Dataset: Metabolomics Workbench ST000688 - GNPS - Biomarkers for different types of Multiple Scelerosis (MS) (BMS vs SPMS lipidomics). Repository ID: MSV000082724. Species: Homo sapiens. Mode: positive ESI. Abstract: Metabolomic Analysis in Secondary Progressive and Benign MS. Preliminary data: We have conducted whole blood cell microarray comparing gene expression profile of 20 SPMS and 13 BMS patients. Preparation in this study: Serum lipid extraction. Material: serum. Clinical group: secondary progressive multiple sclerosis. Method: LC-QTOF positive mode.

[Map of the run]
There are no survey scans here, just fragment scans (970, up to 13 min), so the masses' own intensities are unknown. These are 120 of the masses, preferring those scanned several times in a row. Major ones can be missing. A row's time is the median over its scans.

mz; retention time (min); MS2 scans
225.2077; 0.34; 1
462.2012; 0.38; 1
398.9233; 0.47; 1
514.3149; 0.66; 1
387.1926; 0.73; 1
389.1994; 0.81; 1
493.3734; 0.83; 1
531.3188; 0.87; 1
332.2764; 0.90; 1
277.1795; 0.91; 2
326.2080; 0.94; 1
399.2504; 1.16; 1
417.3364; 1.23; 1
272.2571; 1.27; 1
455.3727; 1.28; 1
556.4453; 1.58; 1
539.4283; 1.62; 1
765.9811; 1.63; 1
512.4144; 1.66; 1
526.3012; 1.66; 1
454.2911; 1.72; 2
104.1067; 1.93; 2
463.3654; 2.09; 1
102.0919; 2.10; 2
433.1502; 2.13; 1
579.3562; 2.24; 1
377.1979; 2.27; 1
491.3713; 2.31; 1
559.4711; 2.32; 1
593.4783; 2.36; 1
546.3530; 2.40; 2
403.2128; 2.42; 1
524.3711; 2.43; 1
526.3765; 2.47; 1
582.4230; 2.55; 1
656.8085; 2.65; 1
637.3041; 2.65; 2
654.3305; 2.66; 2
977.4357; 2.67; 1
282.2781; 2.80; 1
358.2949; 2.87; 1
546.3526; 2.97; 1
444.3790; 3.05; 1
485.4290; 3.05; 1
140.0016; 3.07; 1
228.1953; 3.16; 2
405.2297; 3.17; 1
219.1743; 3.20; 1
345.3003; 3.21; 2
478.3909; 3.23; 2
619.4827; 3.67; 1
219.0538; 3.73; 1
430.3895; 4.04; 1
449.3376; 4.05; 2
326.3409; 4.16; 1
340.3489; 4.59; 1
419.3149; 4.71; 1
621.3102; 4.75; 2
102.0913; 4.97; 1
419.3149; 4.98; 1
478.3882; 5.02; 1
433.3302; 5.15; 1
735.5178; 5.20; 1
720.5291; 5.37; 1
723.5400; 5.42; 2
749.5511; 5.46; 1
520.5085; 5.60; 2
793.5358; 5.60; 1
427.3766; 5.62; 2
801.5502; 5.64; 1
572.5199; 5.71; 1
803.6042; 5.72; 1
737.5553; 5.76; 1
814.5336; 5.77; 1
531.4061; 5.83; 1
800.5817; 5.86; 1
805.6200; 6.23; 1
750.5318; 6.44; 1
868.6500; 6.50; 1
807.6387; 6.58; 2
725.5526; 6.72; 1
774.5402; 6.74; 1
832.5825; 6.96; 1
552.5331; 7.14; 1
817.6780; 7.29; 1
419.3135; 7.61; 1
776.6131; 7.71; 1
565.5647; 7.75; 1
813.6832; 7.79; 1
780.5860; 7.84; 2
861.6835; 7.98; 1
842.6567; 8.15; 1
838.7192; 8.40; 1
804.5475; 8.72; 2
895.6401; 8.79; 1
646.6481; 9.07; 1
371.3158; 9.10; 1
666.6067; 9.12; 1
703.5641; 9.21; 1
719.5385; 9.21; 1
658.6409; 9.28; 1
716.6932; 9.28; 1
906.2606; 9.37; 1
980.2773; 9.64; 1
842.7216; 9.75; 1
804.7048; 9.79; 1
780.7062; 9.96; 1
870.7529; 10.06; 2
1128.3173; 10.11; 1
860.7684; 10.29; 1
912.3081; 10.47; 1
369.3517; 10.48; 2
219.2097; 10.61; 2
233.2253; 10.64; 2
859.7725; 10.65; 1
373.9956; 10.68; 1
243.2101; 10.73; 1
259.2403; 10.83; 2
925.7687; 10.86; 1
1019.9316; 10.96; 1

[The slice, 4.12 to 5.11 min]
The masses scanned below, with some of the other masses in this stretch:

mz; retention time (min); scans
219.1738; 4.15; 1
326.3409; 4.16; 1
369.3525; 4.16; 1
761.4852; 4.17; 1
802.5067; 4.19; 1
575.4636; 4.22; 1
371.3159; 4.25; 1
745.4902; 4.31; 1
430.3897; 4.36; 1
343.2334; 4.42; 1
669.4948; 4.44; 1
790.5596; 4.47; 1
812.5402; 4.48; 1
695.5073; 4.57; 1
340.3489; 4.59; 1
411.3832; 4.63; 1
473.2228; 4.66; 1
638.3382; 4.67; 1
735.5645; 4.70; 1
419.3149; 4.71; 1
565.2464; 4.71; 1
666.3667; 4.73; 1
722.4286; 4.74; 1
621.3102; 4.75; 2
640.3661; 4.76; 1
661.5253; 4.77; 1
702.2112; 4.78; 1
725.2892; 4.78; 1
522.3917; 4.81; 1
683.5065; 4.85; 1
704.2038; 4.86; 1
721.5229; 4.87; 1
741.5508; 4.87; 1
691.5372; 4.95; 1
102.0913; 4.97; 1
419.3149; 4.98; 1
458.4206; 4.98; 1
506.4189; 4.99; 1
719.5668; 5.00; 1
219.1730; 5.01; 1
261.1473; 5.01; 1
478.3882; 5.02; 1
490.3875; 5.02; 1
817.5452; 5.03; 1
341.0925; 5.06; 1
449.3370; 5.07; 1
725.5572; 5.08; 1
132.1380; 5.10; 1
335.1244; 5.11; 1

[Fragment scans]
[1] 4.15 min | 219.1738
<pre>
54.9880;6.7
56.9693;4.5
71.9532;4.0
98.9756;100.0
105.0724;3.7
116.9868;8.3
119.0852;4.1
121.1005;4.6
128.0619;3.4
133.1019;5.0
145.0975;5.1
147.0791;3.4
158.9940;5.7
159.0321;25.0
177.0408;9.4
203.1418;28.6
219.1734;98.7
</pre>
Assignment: Ion formula C15H23O+; adduct and structure open. This scan alone may not settle the call.

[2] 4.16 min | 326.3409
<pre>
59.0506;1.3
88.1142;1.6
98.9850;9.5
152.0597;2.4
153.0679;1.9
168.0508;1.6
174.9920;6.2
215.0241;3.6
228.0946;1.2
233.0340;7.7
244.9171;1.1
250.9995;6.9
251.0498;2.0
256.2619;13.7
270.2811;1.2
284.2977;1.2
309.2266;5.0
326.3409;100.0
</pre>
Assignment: Tentative composition C21H44NO+. This spectrum alone may not be enough to confirm it.

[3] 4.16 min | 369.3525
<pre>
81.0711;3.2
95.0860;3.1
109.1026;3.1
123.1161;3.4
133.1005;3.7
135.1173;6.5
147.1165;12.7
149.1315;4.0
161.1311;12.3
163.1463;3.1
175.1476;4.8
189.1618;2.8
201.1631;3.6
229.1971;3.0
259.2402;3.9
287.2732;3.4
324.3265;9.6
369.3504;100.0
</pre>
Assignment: C27H45+; most likely C27H46O as [M+H-H2O]+. No structure assigned. Confidence 0.76. Likely class: Steroids and steroid derivatives.
Peak formulas, by exact mass:
95.0860 C7H11+
123.1161 C9H15+
133.1005 C10H13+
135.1173 C10H15+
147.1165 C11H15+
149.1315 C11H17+
175.1476 C13H19+
201.1631 C15H21+
259.2402 C19H31+
287.2732 C21H35+ loss of C6H10
369.3504 precursor
Ranked candidates:
5-beta-cholestan-3-beta,6-beta-diol, CC(C)CCCC(C)C1CCC2C3CC(O)C4CC(O)CCC4(C)C3CCC12C as [M+H-2H2O]+: 0.09
Cholesterol, CC(C)CCCC(C)C1CCC2C3CC=C4CC(O)CCC4(C)C3CCC12C as [M+H-H2O]+: 0.06
CCCCCCC(C)C1CCC2C3CC=C4CC(O)CCC4(C)C3CCC12C as [M+H-H2O]+: 0.04
other: 0.81

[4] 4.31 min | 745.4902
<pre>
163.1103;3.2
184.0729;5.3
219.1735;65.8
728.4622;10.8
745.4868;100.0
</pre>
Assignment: [M+NH4]+ of C44H61N3O6; best candidate, uncertain: CC(C)(C)c1cc(Cn2c(=O)n(Cc3cc(C(C)(C)C)c(O)c(C(C)(C)C)c3)c(=O)n(Cc3cc(C(C)(C)C)c(O)c(C(C)(C)C)c3)c2=O)ccc1O. Confidence 0.67. Likely class: Benzene and substituted derivatives.
Peak formulas, by exact mass:
219.1735 C15H23O+
728.4622 C44H62N3O6+ loss of NH3
745.4868 precursor
Ranked candidates for C44H61N3O6 [M+NH4]+:
CC(C)(C)c1cc(Cn2c(=O)n(Cc3cc(C(C)(C)C)c(O)c(C(C)(C)C)c3)c(=O)n(Cc3cc(C(C)(C)C)c(O)c(C(C)(C)C)c3)c2=O)ccc1O: 0.67
other: 0.33

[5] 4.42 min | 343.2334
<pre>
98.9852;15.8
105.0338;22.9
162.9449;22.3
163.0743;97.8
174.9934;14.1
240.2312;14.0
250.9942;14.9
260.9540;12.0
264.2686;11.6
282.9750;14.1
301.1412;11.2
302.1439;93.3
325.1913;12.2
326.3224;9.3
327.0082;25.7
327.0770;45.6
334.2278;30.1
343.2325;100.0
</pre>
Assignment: No confident formula. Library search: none.

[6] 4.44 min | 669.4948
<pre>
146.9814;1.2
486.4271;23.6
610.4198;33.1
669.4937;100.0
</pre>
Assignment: Tentatively the lipid SM 30:1;O2 (C35H71N2O6P, [M+Na]+). Confidence 0.54.
Peak formulas, by exact mass:
610.4198 C32H62NNaO6P+ loss of C3H9N
669.4937 precursor

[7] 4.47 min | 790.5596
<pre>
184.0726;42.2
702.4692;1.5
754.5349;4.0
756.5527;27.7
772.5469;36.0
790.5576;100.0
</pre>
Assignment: Tentative composition C42H81NO10P+. Confidence 0.69.
Peak formulas, by exact mass:
184.0726 C5H15NO4P+
754.5349 C42H77NO8P+ loss of 2 H2O
772.5469 C42H79NO9P+ loss of H2O
790.5576 precursor

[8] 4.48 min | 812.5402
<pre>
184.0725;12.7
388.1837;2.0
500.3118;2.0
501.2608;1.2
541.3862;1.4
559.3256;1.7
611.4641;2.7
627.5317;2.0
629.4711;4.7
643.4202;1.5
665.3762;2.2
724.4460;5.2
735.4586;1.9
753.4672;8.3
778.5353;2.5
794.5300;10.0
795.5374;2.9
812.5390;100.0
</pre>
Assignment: C44H79NO10P+; most likely C44H78NO10P as [M+H]+. No structure assigned. Confidence 0.76. Likely class: Glycerophospholipids.
Peak formulas, by exact mass:
184.0725 C5H15NO4P+
500.3118 C26H47NO6P+
501.2608 C25H42O8P+
559.3256 C28H50NO8P+•
627.5317 C41H71O4+
643.4202 C34H62NO8P+•
735.4586 C41H68O9P+
753.4672 C41H70O10P+ loss of C3H9N
794.5300 C44H77NO9P+ loss of H2O
795.5374 C44H78NO9P+•
812.5390 precursor

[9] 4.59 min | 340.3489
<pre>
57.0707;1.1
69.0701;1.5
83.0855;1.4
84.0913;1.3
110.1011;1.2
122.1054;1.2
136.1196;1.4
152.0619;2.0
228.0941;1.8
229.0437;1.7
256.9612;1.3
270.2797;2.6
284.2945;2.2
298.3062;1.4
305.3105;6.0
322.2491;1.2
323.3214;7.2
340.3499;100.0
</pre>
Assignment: Mass differences fit NH3 to 323.3214. Low-mass fragments fit 83.0855 C6H11+, 69.0701 C5H9+, 57.0707 C4H9+. No confident formula. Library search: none.

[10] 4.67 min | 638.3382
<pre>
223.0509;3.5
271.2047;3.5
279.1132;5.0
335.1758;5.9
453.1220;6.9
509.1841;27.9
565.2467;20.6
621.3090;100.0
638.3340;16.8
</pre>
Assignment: Tentative composition C33H54NO7P2+. Confidence 0.59.
Peak formulas, by exact mass:
453.1220 C21H27O7P2+
509.1841 C25H35O7P2+
565.2467 C29H43O7P2+ loss of C4H11N
621.3090 C33H51O7P2+ loss of NH3
638.3340 precursor
Ranked candidates for C33H50O7P2 [M+NH4]+:
CC(C)(C)c1ccc(OP2OCC3(CO2)COP(=O)(Oc2ccc(C(C)(C)C)cc2C(C)(C)C)OC3)c(C(C)(C)C)c1: 0.39
other: 0.61

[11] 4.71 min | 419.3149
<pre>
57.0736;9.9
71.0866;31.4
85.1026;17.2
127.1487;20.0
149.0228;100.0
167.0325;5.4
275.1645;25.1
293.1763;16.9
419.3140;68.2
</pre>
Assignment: Likely Diisononyl phthalate, CC(C)CCCCCCOC(=O)c1ccccc1C(=O)OCCCCCCC(C)C or a close isomer (C26H42O4, [M+H]+). Confidence 0.76. Likely class: Benzene and substituted derivatives.
Peak formulas, by exact mass:
71.0866 C5H11+
127.1487 C9H19+
149.0228 C8H5O3+
275.1645 C17H23O3+
293.1763 C17H25O4+
419.3140 precursor

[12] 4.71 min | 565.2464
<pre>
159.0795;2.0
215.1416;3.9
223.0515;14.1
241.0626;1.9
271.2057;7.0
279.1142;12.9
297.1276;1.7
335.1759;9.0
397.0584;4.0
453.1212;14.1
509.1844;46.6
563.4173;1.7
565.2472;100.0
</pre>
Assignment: Tentative composition C29H43O7P2+. Confidence 0.58.
Peak formulas, by exact mass:
159.0795 C11H11O+
215.1416 C15H19O+
223.0515 C11H12O3P+
241.0626 C11H14O4P+
271.2057 C19H27O+
279.1142 C15H20O3P+
397.0584 C17H19O7P2+
453.1212 C21H27O7P2+
509.1844 C25H35O7P2+ loss of C4H8
565.2472 precursor

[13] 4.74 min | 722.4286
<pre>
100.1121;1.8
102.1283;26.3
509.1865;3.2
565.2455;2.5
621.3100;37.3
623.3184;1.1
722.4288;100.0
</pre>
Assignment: Low-mass fragments fit 102.1283 C6H16N+. Ranked ion formulas (unconfirmed): C35H64NO14+, score 0.12. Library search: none.

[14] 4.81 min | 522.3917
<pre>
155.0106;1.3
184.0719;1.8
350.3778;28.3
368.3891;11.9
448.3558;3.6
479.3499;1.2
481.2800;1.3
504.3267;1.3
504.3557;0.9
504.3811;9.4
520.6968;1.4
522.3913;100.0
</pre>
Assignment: Tentatively the lipid LPE O-22:1 (C27H56NO6P, [M+H]+). Confidence 0.90.
Peak formulas, by exact mass:
155.0106 C3H8O5P+
184.0719 C5H15NO4P+
350.3778 C24H48N+
368.3891 C24H50NO+
448.3558 C24H51NO4P+ loss of C3H6O2
479.3499 C25H52O6P+ loss of C2H5N
504.3811 C27H55NO5P+ loss of H2O
522.3913 precursor

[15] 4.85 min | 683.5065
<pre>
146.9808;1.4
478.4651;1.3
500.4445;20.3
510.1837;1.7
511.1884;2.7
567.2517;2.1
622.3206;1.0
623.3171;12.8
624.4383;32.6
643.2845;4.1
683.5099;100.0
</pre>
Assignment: Probably SM 31:1;O2, C36H73N2O6P, as [M+Na]+. Confidence 0.79.
Peak formulas, by exact mass:
624.4383 C33H64NNaO6P+ loss of C3H9N
683.5099 precursor

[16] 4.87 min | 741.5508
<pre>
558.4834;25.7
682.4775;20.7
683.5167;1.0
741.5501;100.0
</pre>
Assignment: C39H79N2NaO7P+; most likely C39H79N2O7P as [M+Na]+. No structure assigned. Confidence 0.78. Likely class: Sphingolipids.
Peak formulas, by exact mass:
682.4775 C36H70NNaO7P+ loss of C3H9N
741.5501 precursor

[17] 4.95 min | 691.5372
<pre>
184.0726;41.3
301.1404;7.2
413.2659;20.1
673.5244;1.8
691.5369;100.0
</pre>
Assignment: Probably SM 32:1;O3, C37H75N2O7P, as [M+H]+. This scan alone may not settle the call. Confidence 0.79.
Peak formulas, by exact mass:
184.0726 C5H15NO4P+
413.2659 C19H42O7P+
673.5244 C37H74N2O6P+ loss of H2O
691.5369 precursor

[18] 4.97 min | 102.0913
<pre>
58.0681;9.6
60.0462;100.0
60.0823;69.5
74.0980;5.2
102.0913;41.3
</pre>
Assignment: Tentative composition C5H12NO+.

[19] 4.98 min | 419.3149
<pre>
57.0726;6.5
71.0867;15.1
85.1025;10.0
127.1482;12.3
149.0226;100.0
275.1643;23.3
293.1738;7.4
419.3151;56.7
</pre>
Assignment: Likely Diisononyl phthalate, CC(C)CCCCCCOC(=O)c1ccccc1C(=O)OCCCCCCC(C)C or a close isomer (C26H42O4, [M+H]+). Confidence 0.76. Likely class: Benzene and substituted derivatives.
Peak formulas, by exact mass:
127.1482 C9H19+
149.0226 C8H5O3+
275.1643 C17H23O3+
293.1738 C17H25O4+
419.3151 precursor

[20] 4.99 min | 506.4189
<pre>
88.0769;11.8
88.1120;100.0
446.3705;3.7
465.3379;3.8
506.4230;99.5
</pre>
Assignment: Low-mass fragments fit 88.1120 C5H14N+. Ranked ion formulas (unconfirmed): C31H56NO4+, score 0.29. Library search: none.

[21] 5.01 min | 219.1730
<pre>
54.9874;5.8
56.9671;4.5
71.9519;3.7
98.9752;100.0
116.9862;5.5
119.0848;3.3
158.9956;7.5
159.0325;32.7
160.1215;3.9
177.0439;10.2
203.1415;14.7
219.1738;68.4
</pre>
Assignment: Tentative composition C15H23O+. This spectrum alone may not be enough to confirm it. Some main peaks are unassigned, so the spectrum may be mixed.

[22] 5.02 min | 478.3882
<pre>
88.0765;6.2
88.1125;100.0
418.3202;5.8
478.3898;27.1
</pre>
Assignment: Ion formula C29H52NO4+; adduct and structure open. This scan alone may not settle the call. Confidence 0.95.
Peak formulas, by exact mass:
88.0765 C4H10NO+
88.1125 C5H14N+
478.3898 precursor

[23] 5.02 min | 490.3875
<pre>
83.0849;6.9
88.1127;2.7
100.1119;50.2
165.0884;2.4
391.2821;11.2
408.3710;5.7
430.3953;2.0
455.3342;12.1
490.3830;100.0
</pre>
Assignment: Low-mass fragments fit 100.1119 C6H14N+, 88.1127 C5H14N+, 83.0849 C6H11+. No confident formula. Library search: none.

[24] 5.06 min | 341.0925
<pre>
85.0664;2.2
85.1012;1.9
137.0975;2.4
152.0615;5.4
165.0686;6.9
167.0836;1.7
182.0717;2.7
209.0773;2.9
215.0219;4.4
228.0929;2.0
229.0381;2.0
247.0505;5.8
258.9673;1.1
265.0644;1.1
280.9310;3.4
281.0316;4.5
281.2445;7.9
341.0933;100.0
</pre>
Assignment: C19H18O4P+; most likely C19H17O4P as [M+H]+. No structure assigned.

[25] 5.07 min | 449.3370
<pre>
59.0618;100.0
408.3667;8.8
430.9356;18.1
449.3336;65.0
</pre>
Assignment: Tentative composition C26H45N2O4+. This scan alone may not settle the call.

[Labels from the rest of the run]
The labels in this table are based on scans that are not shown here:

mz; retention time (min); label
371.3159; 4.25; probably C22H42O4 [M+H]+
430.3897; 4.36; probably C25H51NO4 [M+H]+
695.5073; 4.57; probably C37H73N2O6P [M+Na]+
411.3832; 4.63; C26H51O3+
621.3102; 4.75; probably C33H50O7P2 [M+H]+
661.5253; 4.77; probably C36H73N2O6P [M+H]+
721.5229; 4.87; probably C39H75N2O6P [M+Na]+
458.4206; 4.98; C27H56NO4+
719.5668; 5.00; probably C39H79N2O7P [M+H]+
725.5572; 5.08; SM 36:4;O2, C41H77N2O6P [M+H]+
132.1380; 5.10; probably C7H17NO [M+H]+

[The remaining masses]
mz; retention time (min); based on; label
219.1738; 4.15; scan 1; probably C15H23O+
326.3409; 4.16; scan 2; tentatively C21H44NO+
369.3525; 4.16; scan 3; probably C27H46O [M+H-H2O]+
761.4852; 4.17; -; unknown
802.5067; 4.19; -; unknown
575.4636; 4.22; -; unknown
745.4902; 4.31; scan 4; tentatively CC(C)(C)c1cc(Cn2c(=O)n(Cc3cc(C(C)(C)C)c(O)c(C(C)(C)C)c3)c(=O)n(Cc3cc(C(C)(C)C)c(O)c(C(C)(C)C)c3)c2=O)ccc1O, C44H61N3O6 [M+NH4]+, usually a lab contaminant
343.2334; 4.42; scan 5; unknown
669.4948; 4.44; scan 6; tentatively SM 30:1;O2, C35H71N2O6P [M+Na]+
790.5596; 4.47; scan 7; tentatively C42H81NO10P+
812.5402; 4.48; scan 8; probably C44H78NO10P [M+H]+
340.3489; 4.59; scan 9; unknown
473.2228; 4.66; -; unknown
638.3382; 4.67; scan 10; tentatively C33H54NO7P2+
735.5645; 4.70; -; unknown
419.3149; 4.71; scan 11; likely Diisononyl phthalate or an isomer, C26H42O4 [M+H]+, usually a lab contaminant
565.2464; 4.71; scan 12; tentatively C29H43O7P2+
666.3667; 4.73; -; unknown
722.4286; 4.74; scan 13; unknown
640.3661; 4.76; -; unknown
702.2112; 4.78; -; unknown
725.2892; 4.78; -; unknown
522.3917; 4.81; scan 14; tentatively LPE O-22:1, C27H56NO6P [M+H]+
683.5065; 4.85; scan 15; likely SM 31:1;O2, C36H73N2O6P [M+Na]+
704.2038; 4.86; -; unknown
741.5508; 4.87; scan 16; probably C39H79N2O7P [M+Na]+
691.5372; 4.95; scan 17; likely SM 32:1;O3, C37H75N2O7P [M+H]+
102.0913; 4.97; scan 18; tentatively C5H12NO+
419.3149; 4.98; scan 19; likely Diisononyl phthalate or an isomer, C26H42O4 [M+H]+, usually a lab contaminant
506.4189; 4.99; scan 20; unknown
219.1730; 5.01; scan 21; tentatively C15H23O+ (the spectrum may be mixed)
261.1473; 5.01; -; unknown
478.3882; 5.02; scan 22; probably C29H52NO4+
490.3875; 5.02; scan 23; unknown
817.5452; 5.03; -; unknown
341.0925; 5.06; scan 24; probably C19H17O4P [M+H]+
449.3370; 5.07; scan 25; tentatively C26H45N2O4+
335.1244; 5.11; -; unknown